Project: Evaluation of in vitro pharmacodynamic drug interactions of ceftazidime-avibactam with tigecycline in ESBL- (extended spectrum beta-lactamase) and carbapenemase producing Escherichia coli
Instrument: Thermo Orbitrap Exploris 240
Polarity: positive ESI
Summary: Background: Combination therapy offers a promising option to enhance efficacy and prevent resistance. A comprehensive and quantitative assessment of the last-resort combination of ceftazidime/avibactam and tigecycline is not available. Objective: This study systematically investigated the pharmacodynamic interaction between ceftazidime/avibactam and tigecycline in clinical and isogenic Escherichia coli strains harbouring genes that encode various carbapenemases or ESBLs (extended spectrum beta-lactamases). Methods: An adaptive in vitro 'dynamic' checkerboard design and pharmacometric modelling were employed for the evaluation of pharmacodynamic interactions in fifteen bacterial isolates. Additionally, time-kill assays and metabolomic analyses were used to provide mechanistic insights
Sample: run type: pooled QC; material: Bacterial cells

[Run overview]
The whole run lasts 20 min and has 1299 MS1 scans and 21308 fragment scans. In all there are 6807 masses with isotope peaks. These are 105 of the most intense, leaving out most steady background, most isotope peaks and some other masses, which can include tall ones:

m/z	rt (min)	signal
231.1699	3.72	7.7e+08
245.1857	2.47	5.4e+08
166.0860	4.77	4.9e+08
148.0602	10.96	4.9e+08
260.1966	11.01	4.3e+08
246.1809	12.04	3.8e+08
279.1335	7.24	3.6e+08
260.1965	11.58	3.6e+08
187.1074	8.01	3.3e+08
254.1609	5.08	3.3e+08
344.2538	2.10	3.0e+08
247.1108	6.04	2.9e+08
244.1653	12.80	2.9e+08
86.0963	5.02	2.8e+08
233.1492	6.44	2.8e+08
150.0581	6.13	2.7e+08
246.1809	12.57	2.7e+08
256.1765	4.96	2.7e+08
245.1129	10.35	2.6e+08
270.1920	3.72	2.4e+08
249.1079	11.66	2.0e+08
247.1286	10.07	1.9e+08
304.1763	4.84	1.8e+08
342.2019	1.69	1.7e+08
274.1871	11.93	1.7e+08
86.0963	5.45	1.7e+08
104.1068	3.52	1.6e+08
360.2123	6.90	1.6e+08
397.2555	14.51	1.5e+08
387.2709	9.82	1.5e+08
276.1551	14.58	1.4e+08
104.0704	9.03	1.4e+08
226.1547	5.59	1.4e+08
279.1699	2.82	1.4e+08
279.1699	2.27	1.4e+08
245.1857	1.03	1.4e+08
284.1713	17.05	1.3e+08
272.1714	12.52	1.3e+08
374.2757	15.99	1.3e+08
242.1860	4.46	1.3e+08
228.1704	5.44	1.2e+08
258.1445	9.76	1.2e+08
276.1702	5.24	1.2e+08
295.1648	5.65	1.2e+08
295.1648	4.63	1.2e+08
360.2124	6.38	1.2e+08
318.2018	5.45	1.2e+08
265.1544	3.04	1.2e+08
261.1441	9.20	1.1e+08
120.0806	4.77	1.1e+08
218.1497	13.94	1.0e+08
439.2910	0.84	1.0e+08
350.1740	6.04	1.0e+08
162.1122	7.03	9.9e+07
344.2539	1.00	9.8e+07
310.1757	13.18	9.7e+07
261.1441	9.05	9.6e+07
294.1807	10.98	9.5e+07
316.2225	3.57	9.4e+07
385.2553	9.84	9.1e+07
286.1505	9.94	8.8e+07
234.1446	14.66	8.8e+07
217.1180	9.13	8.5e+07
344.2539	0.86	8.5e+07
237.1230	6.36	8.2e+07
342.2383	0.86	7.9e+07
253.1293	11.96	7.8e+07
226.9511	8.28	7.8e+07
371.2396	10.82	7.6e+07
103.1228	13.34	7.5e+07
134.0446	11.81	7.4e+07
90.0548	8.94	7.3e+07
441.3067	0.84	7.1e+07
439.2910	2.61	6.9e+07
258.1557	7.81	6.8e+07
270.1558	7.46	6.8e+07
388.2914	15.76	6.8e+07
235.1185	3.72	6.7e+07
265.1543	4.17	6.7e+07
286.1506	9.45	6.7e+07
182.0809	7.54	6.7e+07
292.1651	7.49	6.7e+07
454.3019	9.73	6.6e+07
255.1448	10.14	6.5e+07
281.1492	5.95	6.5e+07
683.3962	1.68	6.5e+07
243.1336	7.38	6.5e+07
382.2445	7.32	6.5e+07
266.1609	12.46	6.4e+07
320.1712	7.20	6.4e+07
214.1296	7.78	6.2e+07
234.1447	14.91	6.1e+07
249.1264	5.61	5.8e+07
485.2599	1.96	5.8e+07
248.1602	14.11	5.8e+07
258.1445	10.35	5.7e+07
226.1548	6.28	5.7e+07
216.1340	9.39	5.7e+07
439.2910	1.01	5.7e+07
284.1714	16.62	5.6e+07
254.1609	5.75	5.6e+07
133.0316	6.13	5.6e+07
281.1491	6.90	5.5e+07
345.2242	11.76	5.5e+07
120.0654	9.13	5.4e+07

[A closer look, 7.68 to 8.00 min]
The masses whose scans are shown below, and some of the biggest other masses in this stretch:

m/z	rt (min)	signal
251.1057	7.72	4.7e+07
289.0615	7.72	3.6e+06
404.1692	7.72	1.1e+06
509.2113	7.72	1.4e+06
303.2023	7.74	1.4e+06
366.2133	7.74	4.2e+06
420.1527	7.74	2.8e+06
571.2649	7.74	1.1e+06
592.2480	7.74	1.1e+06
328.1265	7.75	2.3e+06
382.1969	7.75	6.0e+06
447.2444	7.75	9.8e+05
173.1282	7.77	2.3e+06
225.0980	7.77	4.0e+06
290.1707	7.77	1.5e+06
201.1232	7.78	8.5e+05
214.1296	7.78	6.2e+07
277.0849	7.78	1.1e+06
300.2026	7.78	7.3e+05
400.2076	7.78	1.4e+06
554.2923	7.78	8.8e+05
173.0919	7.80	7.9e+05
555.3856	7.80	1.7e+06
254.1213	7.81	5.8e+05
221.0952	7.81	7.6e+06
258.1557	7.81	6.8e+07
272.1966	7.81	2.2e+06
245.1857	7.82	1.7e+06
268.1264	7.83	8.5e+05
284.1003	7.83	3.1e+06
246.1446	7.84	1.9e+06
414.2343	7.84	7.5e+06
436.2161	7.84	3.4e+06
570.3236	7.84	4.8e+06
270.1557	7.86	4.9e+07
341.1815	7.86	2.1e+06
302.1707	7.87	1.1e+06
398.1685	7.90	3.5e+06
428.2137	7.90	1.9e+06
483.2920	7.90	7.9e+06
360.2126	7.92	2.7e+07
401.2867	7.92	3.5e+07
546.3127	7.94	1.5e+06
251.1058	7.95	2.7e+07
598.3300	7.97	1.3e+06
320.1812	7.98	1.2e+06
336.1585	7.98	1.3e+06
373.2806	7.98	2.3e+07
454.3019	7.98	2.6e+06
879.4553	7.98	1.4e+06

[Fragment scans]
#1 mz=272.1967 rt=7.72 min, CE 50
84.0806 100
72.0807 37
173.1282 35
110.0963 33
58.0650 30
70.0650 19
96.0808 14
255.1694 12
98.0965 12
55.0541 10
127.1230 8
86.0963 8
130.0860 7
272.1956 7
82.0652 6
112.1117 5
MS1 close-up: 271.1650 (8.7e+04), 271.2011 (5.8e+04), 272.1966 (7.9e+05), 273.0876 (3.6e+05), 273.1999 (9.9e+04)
C13H26N3O3+; most likely C13H25N3O3 as [M+H]+. No structure assigned. (p = 0.88). Likely class: Carboxylic acids and derivatives.
Peaks:
  272.1956: C13H26N3O3+ precursor
  255.1694: C13H23N2O3+ (NH3 lost)
  173.1282: C8H17N2O2+ (C5H9NO lost)
  130.0860: C6H12NO2+
  127.1230: C7H15N2+
  112.1117: C7H14N+
  110.0963: C7H12N+
  98.0965: C6H12N+
  96.0808: C6H10N+
  86.0963: C5H12N+
  84.0806: C5H10N+
  82.0652: C5H8N+
  72.0807: C4H10N+
  70.0650: C4H8N+
  58.0650: C3H8N+
  55.0541: C4H7+

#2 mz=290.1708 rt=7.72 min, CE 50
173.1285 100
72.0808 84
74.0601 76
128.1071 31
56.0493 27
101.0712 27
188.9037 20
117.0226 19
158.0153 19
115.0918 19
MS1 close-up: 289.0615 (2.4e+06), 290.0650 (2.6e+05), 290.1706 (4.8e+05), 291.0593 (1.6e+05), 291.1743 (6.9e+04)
[M+H]+ of C12H23N3O5; a weak lead is Thr-Val-Ala, CC(NC(=O)C(NC(=O)C(N)C(C)O)C(C)C)C(=O)O or something close to it. (p = 0.59).
Peaks:
  173.1285: C8H17N2O2+
  128.1071: C7H14NO+
  101.0712: C4H9N2O+
  74.0601: C3H8NO+
  72.0808: C4H10N+
  56.0493: C3H6N+

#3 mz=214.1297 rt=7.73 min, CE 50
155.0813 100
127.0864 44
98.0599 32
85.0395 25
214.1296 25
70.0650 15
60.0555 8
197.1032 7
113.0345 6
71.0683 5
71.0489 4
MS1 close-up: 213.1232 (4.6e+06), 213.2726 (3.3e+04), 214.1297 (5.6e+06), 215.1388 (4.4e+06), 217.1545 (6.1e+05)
Composition C8H16N5O2+; not identified further. (p = 1.00). Likely class: Carboxylic acids and derivatives.
Peaks:
  214.1296: C8H16N5O2+ precursor
  197.1032: C8H13N4O2+ (NH3 lost)
  155.0813: C7H11N2O2+ (CH5N3 lost)
  127.0864: C6H11N2O+ (C2H5N3O lost)
  113.0345: C4H5N2O2+
  98.0599: C5H8NO+
  85.0395: C3H5N2O+
  70.0650: C4H8N+

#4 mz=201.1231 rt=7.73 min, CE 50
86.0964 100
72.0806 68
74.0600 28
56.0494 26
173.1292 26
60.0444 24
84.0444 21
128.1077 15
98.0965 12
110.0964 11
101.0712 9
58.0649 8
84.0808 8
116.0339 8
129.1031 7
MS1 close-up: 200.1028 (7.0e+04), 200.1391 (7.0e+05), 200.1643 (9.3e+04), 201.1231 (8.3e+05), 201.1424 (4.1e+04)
Composition C9H17N2O3+; not identified further. (p = 1.00).
Peaks:
  173.1292: C8H17N2O2+ (CO lost)
  128.1077: C7H14NO+ (C2H3NO2 lost)
  116.0339: C4H6NO3+ (C5H11N lost)
  110.0964: C7H12N+ (C2H5NO3 lost)
  101.0712: C4H9N2O+
  98.0965: C6H12N+
  86.0964: C5H12N+
  84.0808: C5H10N+
  84.0444: C4H6NO+
  74.0600: C3H8NO+
  72.0806: C4H10N+
  60.0444: C2H6NO+
  58.0649: C3H8N+
  56.0494: C3H6N+

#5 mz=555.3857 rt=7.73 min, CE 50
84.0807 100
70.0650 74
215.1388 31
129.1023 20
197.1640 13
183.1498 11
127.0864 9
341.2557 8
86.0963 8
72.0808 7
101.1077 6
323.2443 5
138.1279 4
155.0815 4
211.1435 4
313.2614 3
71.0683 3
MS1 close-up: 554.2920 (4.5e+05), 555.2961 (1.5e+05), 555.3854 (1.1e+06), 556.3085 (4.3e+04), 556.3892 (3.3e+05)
C27H51N6O6+; most likely C27H50N6O6 as [M+H]+. No structure assigned. (p = 0.98). Likely class: Polypeptides.
Peaks:
  323.2443: C17H31N4O2+
  215.1388: C10H19N2O3+
  197.1640: C11H21N2O+
  183.1498: C10H19N2O+
  155.0815: C7H11N2O2+
  138.1279: C9H16N+
  129.1023: C6H13N2O+
  127.0864: C6H11N2O+
  101.1077: C5H13N2+
  86.0963: C5H12N+
  84.0807: C5H10N+
  72.0808: C4H10N+
  70.0650: C4H8N+

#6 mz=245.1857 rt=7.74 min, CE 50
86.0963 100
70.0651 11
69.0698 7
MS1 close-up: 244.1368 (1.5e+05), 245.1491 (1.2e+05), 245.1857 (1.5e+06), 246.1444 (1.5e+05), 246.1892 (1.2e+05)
[M+H]+ of C12H24N2O3; a weak lead is H-Leu-Ile-OH, CCC(C)C(NC(=O)C(N)CC(C)C)C(=O)O or something close to it. (p = 0.57). Likely class: Carboxylic acids and derivatives.
Peaks:
  86.0963: C5H12N+
  70.0651: C4H8N+
  69.0698: C5H9+

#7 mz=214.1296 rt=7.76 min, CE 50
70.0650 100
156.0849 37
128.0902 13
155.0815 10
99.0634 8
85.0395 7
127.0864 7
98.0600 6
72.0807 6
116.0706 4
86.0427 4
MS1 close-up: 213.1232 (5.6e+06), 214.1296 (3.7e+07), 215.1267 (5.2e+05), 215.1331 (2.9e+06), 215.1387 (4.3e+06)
C8H16N5O2+; most likely C8H15N5O2 as [M+H]+. No structure assigned. (p = 0.87).
Peaks:
  155.0815: C7H11N2O2+ (CH5N3 lost)
  127.0864: C6H11N2O+ (C2H5N3O lost)
  116.0706: C5H10NO2+ (C3H6N4 lost)
  98.0600: C5H8NO+
  85.0395: C3H5N2O+
  72.0807: C4H10N+
  70.0650: C4H8N+
Possible structures for C8H15N5O2 [M+H]+ (probability):
  2-[3-[(2S)-3,6-dioxopiperazin-2-yl]propyl]guanidine, NC(N)=NCCCC1NC(=O)CNC1=O: 0.17
  none of these: 0.83

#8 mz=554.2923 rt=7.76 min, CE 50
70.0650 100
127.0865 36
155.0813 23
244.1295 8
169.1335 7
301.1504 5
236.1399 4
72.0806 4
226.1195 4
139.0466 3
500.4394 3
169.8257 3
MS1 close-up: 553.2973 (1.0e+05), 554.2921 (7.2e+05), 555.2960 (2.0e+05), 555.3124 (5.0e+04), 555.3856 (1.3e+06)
C24H40N7O8+; most likely C24H39N7O8 as [M+H]+. No structure assigned. (p = 0.94). Likely class: Polypeptides.
Peaks:
  301.1504: C12H21N4O5+
  236.1399: C12H18N3O2+
  169.1335: C9H17N2O+
  155.0813: C7H11N2O2+
  127.0865: C6H11N2O+
  72.0806: C4H10N+
  70.0650: C4H8N+
Possible structures for C24H39N7O8 [M+H]+ (probability):
  CC(NC(=O)C1CCCN1C(=O)CNC(=O)C(NC(=O)C1CCCN1C(=O)CN)C(C)C)C(=O)NCC(=O)O (in silico): 0.13
  none of these: 0.87

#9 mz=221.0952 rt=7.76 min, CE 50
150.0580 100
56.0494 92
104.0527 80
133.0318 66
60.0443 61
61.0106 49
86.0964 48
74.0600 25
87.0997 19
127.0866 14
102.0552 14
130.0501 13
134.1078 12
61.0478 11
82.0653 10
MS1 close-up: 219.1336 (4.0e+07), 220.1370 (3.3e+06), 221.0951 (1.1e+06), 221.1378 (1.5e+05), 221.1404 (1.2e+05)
Likely Alanyl-methionine, CSCCC(NC(=O)C(C)N)C(=O)O or a close isomer (C8H16N2O3S, [M+H]+). (p = 0.74). Likely class: Carboxylic acids and derivatives.
Peaks:
  150.0580: C5H12NO2S+ (C3H5NO lost)
  133.0318: C5H9O2S+ (C3H8N2O lost)
  130.0501: C5H8NO3+ (C3H9NS lost)
  127.0866: C6H11N2O+ (C2H6O2S lost)
  104.0527: C4H10NS+
  102.0552: C4H8NO2+
  86.0964: C5H12N+
  82.0653: C5H8N+
  74.0600: C3H8NO+
  61.0106: C2H5S+
  60.0443: C2H6NO+
  56.0494: C3H6N+

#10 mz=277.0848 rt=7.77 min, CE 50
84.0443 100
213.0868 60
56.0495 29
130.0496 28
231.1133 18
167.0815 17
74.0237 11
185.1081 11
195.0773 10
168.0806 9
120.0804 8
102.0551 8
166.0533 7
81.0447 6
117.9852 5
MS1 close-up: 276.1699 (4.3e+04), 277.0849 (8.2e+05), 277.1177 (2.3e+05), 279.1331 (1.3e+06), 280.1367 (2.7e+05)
Composition C10H17N2O5S+; not identified further. (p = 0.98). Likely class: Carboxylic acids and derivatives.
Peaks:
  213.0868: C9H13N2O4+ (CH4OS lost)
  167.0815: C8H11N2O2+
  166.0533: C5H12NO3S+
  130.0496: C5H8NO3+
  120.0804: C8H10N+
  102.0551: C4H8NO2+
  84.0443: C4H6NO+
  81.0447: C4H5N2+
  74.0237: C2H4NO2+
  56.0495: C3H6N+
Possible structures (probability):
  C[S+]([O-])CCC(NC(=O)C(N)CCC(=O)O)C(=O)O as [M+H-H2O]+: 0.15
  CS(=O)CCC(NC(=O)C1CCC(=O)N1)C(=O)O as [M+H]+ (in silico): 0.06
  none of these: 0.79

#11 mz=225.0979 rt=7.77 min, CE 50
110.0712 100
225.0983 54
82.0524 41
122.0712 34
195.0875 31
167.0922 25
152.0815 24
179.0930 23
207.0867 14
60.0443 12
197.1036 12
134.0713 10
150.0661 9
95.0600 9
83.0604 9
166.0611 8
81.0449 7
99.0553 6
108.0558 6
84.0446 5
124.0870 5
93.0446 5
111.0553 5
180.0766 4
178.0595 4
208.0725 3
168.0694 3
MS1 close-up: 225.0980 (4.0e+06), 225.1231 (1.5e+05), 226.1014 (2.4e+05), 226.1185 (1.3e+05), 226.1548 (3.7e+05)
Level 3: related to the [M+H]+ ion of Ser-His, NC(CO)C(=O)NC(Cc1cnc[nH]1)C(=O)O, with -H2O (-18.0106 Da). Ion formula C9H13N4O3+. The formula is firmer than the structure.
Peaks:
  225.0983: C9H13N4O3+ precursor
  207.0867: C9H11N4O2+ (H2O lost)
  197.1036: C8H13N4O2+ (CO lost)
  195.0875: C8H11N4O2+ (CH2O lost)
  180.0766: C8H10N3O2+ (CH3NO lost)
  179.0930: C8H11N4O+ (CH2O2 lost)
  167.0922: C7H11N4O+ (C2H2O2 lost)
  166.0611: C7H8N3O2+ (C2H5NO lost)
  152.0815: C7H10N3O+ (C2H3NO2 lost)
  150.0661: C7H8N3O+ (C2H5NO2 lost)
  134.0713: C7H8N3+ (C2H5NO3 lost)
  124.0870: C6H10N3+
  122.0712: C6H8N3+
  111.0553: C5H7N2O+
  110.0712: C5H8N3+
  108.0558: C5H6N3+
  99.0553: C4H7N2O+
  95.0600: C5H7N2+
  93.0446: C5H5N2+
  83.0604: C4H7N2+
  81.0449: C4H5N2+
  60.0443: C2H6NO+

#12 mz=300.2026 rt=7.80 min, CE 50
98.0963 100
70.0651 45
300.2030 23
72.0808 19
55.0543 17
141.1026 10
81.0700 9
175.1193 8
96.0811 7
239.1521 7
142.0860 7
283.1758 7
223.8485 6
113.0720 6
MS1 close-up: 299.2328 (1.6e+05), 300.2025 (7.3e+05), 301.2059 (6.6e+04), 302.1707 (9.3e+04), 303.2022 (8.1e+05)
C13H26N5O3+; most likely C13H25N5O3 as [M+H]+. No structure assigned. (p = 0.85). Likely class: Carboxylic acids and derivatives.
Peaks:
  300.2030: C13H26N5O3+ precursor
  283.1758: C13H23N4O3+ (NH3 lost)
  175.1193: C6H15N4O2+
  142.0860: C7H12NO2+
  141.1026: C7H13N2O+
  98.0963: C6H12N+
  96.0811: C6H10N+
  81.0700: C6H9+
  72.0808: C4H10N+
  70.0651: C4H8N+
  55.0543: C4H7+

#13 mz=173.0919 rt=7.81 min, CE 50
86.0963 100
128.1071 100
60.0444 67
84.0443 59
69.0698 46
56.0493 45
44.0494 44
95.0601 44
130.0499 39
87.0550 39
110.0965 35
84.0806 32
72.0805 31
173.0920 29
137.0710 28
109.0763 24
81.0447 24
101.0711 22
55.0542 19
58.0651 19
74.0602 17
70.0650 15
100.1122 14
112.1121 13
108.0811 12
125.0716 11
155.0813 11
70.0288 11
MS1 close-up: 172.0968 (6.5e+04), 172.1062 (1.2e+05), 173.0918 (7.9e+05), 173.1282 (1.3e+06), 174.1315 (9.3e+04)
Composition C7H13N2O3+; not identified further. (p = 0.98).
Peaks:
  173.0920: C7H13N2O3+ precursor
  155.0813: C7H11N2O2+ (H2O lost)
  137.0710: C7H9N2O+ (2 H2O lost)
  130.0499: C5H8NO3+ (C2H5N lost)
  125.0716: C6H9N2O+ (CH4O2 lost)
  109.0763: C6H9N2+ (CH2O2 + H2O lost)
  101.0711: C4H9N2O+ (C3H4O2 lost)
  95.0601: C5H7N2+ (C2H6O3 lost)
  87.0550: C3H7N2O+ (C4H6O2 lost)
  86.0963: C5H12N+ (C2HNO3 lost)
  84.0806: C5H10N+ (C2H3NO3 lost)
  84.0443: C4H6NO+ (C3H7NO2 lost)
  81.0447: C4H5N2+ (C3H8O3 lost)
  74.0602: C3H8NO+ (C4H5NO2 lost)
  72.0805: C4H10N+
  70.0650: C4H8N+
  70.0288: C3H4NO+
  69.0698: C5H9+
  60.0444: C2H6NO+
  58.0651: C3H8N+
  56.0493: C3H6N+
  55.0542: C4H7+
  44.0494: C2H6N+

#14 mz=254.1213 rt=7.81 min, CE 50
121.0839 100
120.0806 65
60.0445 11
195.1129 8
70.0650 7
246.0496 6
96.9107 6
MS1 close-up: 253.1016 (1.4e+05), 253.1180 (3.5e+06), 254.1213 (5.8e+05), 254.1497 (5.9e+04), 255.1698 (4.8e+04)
Composition C12H17N2O4+; not identified further. The selected precursor is its M+1 isotope peak.

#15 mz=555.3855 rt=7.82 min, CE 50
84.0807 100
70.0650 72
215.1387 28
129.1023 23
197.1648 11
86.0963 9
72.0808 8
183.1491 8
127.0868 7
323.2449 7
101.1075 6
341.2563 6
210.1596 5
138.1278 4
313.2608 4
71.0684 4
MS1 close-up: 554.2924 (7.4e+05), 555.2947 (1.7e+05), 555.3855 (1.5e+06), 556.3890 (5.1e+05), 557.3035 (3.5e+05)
C27H51N6O6+; most likely C27H50N6O6 as [M+H]+. No structure assigned. (p = 0.98). Likely class: Polypeptides.
Peaks:
  215.1387: C10H19N2O3+
  210.1596: C11H20N3O+
  197.1648: C11H21N2O+
  183.1491: C10H19N2O+
  138.1278: C9H16N+
  129.1023: C6H13N2O+
  127.0868: C6H11N2O+
  101.1075: C5H13N2+
  86.0963: C5H12N+
  84.0807: C5H10N+
  72.0808: C4H10N+
  70.0650: C4H8N+

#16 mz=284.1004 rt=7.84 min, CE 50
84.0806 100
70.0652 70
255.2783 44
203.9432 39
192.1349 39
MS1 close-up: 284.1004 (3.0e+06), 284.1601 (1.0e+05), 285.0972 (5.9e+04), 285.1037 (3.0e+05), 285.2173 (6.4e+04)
Composition C10H19KN3O4+; not identified further. Another ion of the same compound would help confirm this. (p = 0.95).
Peaks:
  192.1349: C7H18N3O3+ (C3HKO lost)
  84.0806: C5H10N+
  70.0652: C4H8N+

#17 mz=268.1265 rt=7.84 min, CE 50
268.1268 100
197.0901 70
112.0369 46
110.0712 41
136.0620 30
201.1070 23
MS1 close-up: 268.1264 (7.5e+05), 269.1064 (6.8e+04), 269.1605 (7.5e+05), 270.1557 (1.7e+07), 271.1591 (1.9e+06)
Appears at about the same time as scan 16, and together they fit one molecule, C10H19N3O4, as [M+K]+ there and [M+Na]+ here. That would make the ion C10H19N3NaO4+.
Peaks:
  268.1268: C10H19N3NaO4+ precursor
  197.0901: C7H14N2NaO3+ (C3H5NO lost)
  112.0369: C3H7NNaO2+
  110.0712: C5H8N3+

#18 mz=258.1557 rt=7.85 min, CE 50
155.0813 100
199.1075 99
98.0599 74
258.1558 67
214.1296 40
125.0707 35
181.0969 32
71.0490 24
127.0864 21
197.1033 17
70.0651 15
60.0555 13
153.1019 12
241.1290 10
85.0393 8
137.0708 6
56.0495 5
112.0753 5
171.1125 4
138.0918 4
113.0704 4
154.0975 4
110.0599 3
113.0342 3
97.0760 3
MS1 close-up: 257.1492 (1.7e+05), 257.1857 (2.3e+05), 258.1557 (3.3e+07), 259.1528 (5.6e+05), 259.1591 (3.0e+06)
C10H20N5O3+; most likely C10H19N5O3 as [M+H]+. No structure assigned. (p = 0.98).
Peaks:
  258.1558: C10H20N5O3+ precursor
  241.1290: C10H17N4O3+ (NH3 lost)
  214.1296: C8H16N5O2+ (C2H4O lost)
  199.1075: C9H15N2O3+ (CH5N3 lost)
  197.1033: C8H13N4O2+ (C2H7NO lost)
  181.0969: C9H13N2O2+ (CH7N3O lost)
  171.1125: C8H15N2O2+ (C2H5N3O lost)
  155.0813: C7H11N2O2+
  153.1019: C8H13N2O+
  138.0918: C8H12NO+
  137.0708: C7H9N2O+
  127.0864: C6H11N2O+
  125.0707: C6H9N2O+
  113.0704: C5H9N2O+
  112.0753: C6H10NO+
  98.0599: C5H8NO+
  85.0393: C3H5N2O+
  71.0490: C4H7O+
  70.0651: C4H8N+
  56.0495: C3H6N+
Possible structures for C10H19N5O3 [M+H]+ (probability):
  CC(O)C1NC(=O)C(CCCNC(=N)N)NC1=O (in silico): 0.22
  none of these: 0.78

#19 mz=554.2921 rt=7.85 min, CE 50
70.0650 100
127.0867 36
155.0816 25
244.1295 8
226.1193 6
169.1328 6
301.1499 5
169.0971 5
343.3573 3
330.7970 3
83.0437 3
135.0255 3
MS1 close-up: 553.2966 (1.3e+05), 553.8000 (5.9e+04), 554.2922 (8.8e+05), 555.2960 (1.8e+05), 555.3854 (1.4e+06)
C24H40N7O8+; most likely C24H39N7O8 as [M+H]+. No structure assigned. (p = 0.94). Likely class: Polypeptides.
Peaks:
  301.1499: C12H21N4O5+
  226.1193: C10H16N3O3+
  169.1328: C9H17N2O+
  169.0971: C8H13N2O2+
  155.0816: C7H11N2O2+
  127.0867: C6H11N2O+
  70.0650: C4H8N+
Possible structures for C24H39N7O8 [M+H]+ (probability):
  CC(NC(=O)C1CCCN1C(=O)CNC(=O)C(NC(=O)C1CCCN1C(=O)CN)C(C)C)C(=O)NCC(=O)O (in silico): 0.13
  none of these: 0.87

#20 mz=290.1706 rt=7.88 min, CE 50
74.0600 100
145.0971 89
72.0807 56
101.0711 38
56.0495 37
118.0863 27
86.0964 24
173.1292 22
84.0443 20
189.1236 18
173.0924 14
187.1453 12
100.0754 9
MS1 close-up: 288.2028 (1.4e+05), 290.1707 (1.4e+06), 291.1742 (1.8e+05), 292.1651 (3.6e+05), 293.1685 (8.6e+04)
C12H24N3O5+; most likely C12H23N3O5 as [M+H]+. No structure assigned. (p = 0.99). Likely class: Carboxylic acids and derivatives.
Peaks:
  189.1236: C8H17N2O3+
  173.1292: C8H17N2O2+
  173.0924: C7H13N2O3+
  145.0971: C6H13N2O2+
  118.0863: C5H12NO2+
  101.0711: C4H9N2O+
  100.0754: C5H10NO+
  86.0964: C5H12N+
  84.0443: C4H6NO+
  74.0600: C3H8NO+
  72.0807: C4H10N+
  56.0495: C3H6N+
Possible structures for C12H23N3O5 [M+H]+ (probability):
  Thr-Ala-Val, CC(NC(=O)C(N)C(C)O)C(=O)NC(C(=O)O)C(C)C: 0.45
  Ala-Thr-Val, CC(N)C(=O)NC(C(=O)NC(C(=O)O)C(C)C)C(C)O: 0.06
  Thr-Val-Ala, CC(NC(=O)C(NC(=O)C(N)C(C)O)C(C)C)C(=O)O: 0.04
  none of these: 0.45

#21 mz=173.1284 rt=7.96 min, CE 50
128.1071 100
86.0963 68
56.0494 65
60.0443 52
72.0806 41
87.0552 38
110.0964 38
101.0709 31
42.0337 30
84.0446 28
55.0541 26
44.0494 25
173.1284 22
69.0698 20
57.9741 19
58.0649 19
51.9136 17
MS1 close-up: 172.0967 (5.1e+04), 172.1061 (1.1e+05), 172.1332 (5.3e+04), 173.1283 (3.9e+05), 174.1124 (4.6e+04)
Composition C8H17N2O2+; not identified further. (p = 0.99).
Peaks:
  173.1284: C8H17N2O2+ precursor
  128.1071: C7H14NO+ (CH3NO lost)
  110.0964: C7H12N+ (CH5NO2 lost)
  101.0709: C4H9N2O+ (C4H8O lost)
  87.0552: C3H7N2O+ (C5H10O lost)
  86.0963: C5H12N+ (C3H5NO2 lost)
  84.0446: C4H6NO+ (C4H11NO lost)
  72.0806: C4H10N+
  69.0698: C5H9+
  60.0443: C2H6NO+
  58.0649: C3H8N+
  56.0494: C3H6N+
  55.0541: C4H7+
  44.0494: C2H6N+
  42.0337: C2H4N+

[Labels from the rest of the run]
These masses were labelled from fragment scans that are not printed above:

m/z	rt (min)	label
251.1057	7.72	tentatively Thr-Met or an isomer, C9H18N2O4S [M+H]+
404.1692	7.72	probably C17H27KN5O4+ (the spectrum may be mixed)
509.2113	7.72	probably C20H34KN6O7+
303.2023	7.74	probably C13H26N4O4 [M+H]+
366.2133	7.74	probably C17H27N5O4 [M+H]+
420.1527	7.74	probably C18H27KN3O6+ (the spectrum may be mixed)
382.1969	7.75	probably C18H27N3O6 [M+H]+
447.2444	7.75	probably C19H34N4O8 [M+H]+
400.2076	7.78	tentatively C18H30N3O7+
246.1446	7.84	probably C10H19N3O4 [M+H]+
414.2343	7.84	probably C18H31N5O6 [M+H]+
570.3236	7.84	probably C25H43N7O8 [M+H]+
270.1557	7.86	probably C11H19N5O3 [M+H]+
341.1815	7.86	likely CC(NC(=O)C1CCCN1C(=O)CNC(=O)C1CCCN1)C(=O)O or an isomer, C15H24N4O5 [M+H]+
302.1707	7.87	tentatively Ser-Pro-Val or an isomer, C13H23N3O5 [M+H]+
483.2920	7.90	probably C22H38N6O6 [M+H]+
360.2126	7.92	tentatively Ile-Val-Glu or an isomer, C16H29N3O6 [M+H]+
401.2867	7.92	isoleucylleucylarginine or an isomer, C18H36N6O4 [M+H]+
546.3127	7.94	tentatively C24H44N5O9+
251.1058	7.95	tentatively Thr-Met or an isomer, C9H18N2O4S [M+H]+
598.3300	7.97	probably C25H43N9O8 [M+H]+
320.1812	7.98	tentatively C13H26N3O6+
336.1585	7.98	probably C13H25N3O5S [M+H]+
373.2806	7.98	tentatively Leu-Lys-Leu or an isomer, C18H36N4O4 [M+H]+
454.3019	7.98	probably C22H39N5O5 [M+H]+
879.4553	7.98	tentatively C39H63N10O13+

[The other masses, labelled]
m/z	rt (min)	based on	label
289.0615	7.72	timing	probably [M+K]+ of the molecule that gives 251.1057 (tentatively Thr-Met or an isomer)
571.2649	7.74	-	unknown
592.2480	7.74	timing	probably [M+K]+ of the molecule that gives 554.2923 (C24H39N7O8)
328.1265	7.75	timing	probably [M+K]+ of the molecule that gives 290.1707 (tentatively Thr-Val-Ala or an isomer)
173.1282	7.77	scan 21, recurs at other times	C8H17N2O2+ (perhaps background, or a peak's tail)
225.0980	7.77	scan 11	C9H13N4O3+
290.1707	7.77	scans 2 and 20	tentatively Thr-Val-Ala or an isomer, C12H23N3O5 [M+H]+
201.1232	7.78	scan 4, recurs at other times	C9H17N2O3+ (perhaps background, or a peak's tail)
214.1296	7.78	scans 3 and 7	probably C8H15N5O2 [M+H]+
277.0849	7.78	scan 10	C10H17N2O5S+
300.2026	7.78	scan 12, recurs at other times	probably C13H25N5O3 [M+H]+ (perhaps background, or a peak's tail)
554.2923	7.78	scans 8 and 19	probably C24H39N7O8 [M+H]+
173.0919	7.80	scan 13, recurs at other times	C7H13N2O3+ (perhaps background, or a peak's tail)
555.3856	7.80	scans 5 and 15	probably C27H50N6O6 [M+H]+
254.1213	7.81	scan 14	perhaps an isotope peak of C12H17N2O4+
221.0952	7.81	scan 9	likely Alanyl-methionine or an isomer, C8H16N2O3S [M+H]+
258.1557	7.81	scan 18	probably C10H19N5O3 [M+H]+
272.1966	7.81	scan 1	probably C13H25N3O3 [M+H]+
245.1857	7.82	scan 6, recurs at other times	tentatively H-Leu-Ile-OH or an isomer, C12H24N2O3 [M+H]+ (perhaps background, or a peak's tail)
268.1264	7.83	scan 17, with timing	probably [M+Na]+ of the molecule that gives 246.1446 (C10H19N3O4)
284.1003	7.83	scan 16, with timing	probably [M+K]+ of the molecule that gives 246.1446 (C10H19N3O4)
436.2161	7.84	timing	probably [M+Na]+ of the molecule that gives 414.2343 (C18H31N5O6)
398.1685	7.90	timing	probably [M+K]+ of the molecule that gives 360.2126 (tentatively Ile-Val-Glu or an isomer)
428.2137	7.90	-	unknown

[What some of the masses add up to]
- At 7.72 min, 2 masses probably come from one molecule, tentatively Thr-Met or an isomer (C9H18N2O4S): 251.1057 [M+H]+ and 289.0615 [M+K]+.
- At 7.77 min, 2 masses probably come from one molecule, tentatively Thr-Val-Ala or an isomer (C12H23N3O5): 290.1707 [M+H]+ and 328.1265 [M+K]+.
- At 7.78 min, 2 masses probably come from one molecule, C24H39N7O8: 554.2923 [M+H]+ and 592.2480 [M+K]+.
- At 7.84 min, 2 masses probably come from one molecule, C18H31N5O6: 414.2343 [M+H]+ and 436.2161 [M+Na]+.
- At 7.84 min, 3 masses probably come from one molecule, C10H19N3O4: 246.1446 [M+H]+, 268.1264 [M+Na]+ and 284.1003 [M+K]+.
- At 7.92 min, 2 masses probably come from one molecule, tentatively Ile-Val-Glu or an isomer (C16H29N3O6): 360.2126 [M+H]+ and 398.1685 [M+K]+.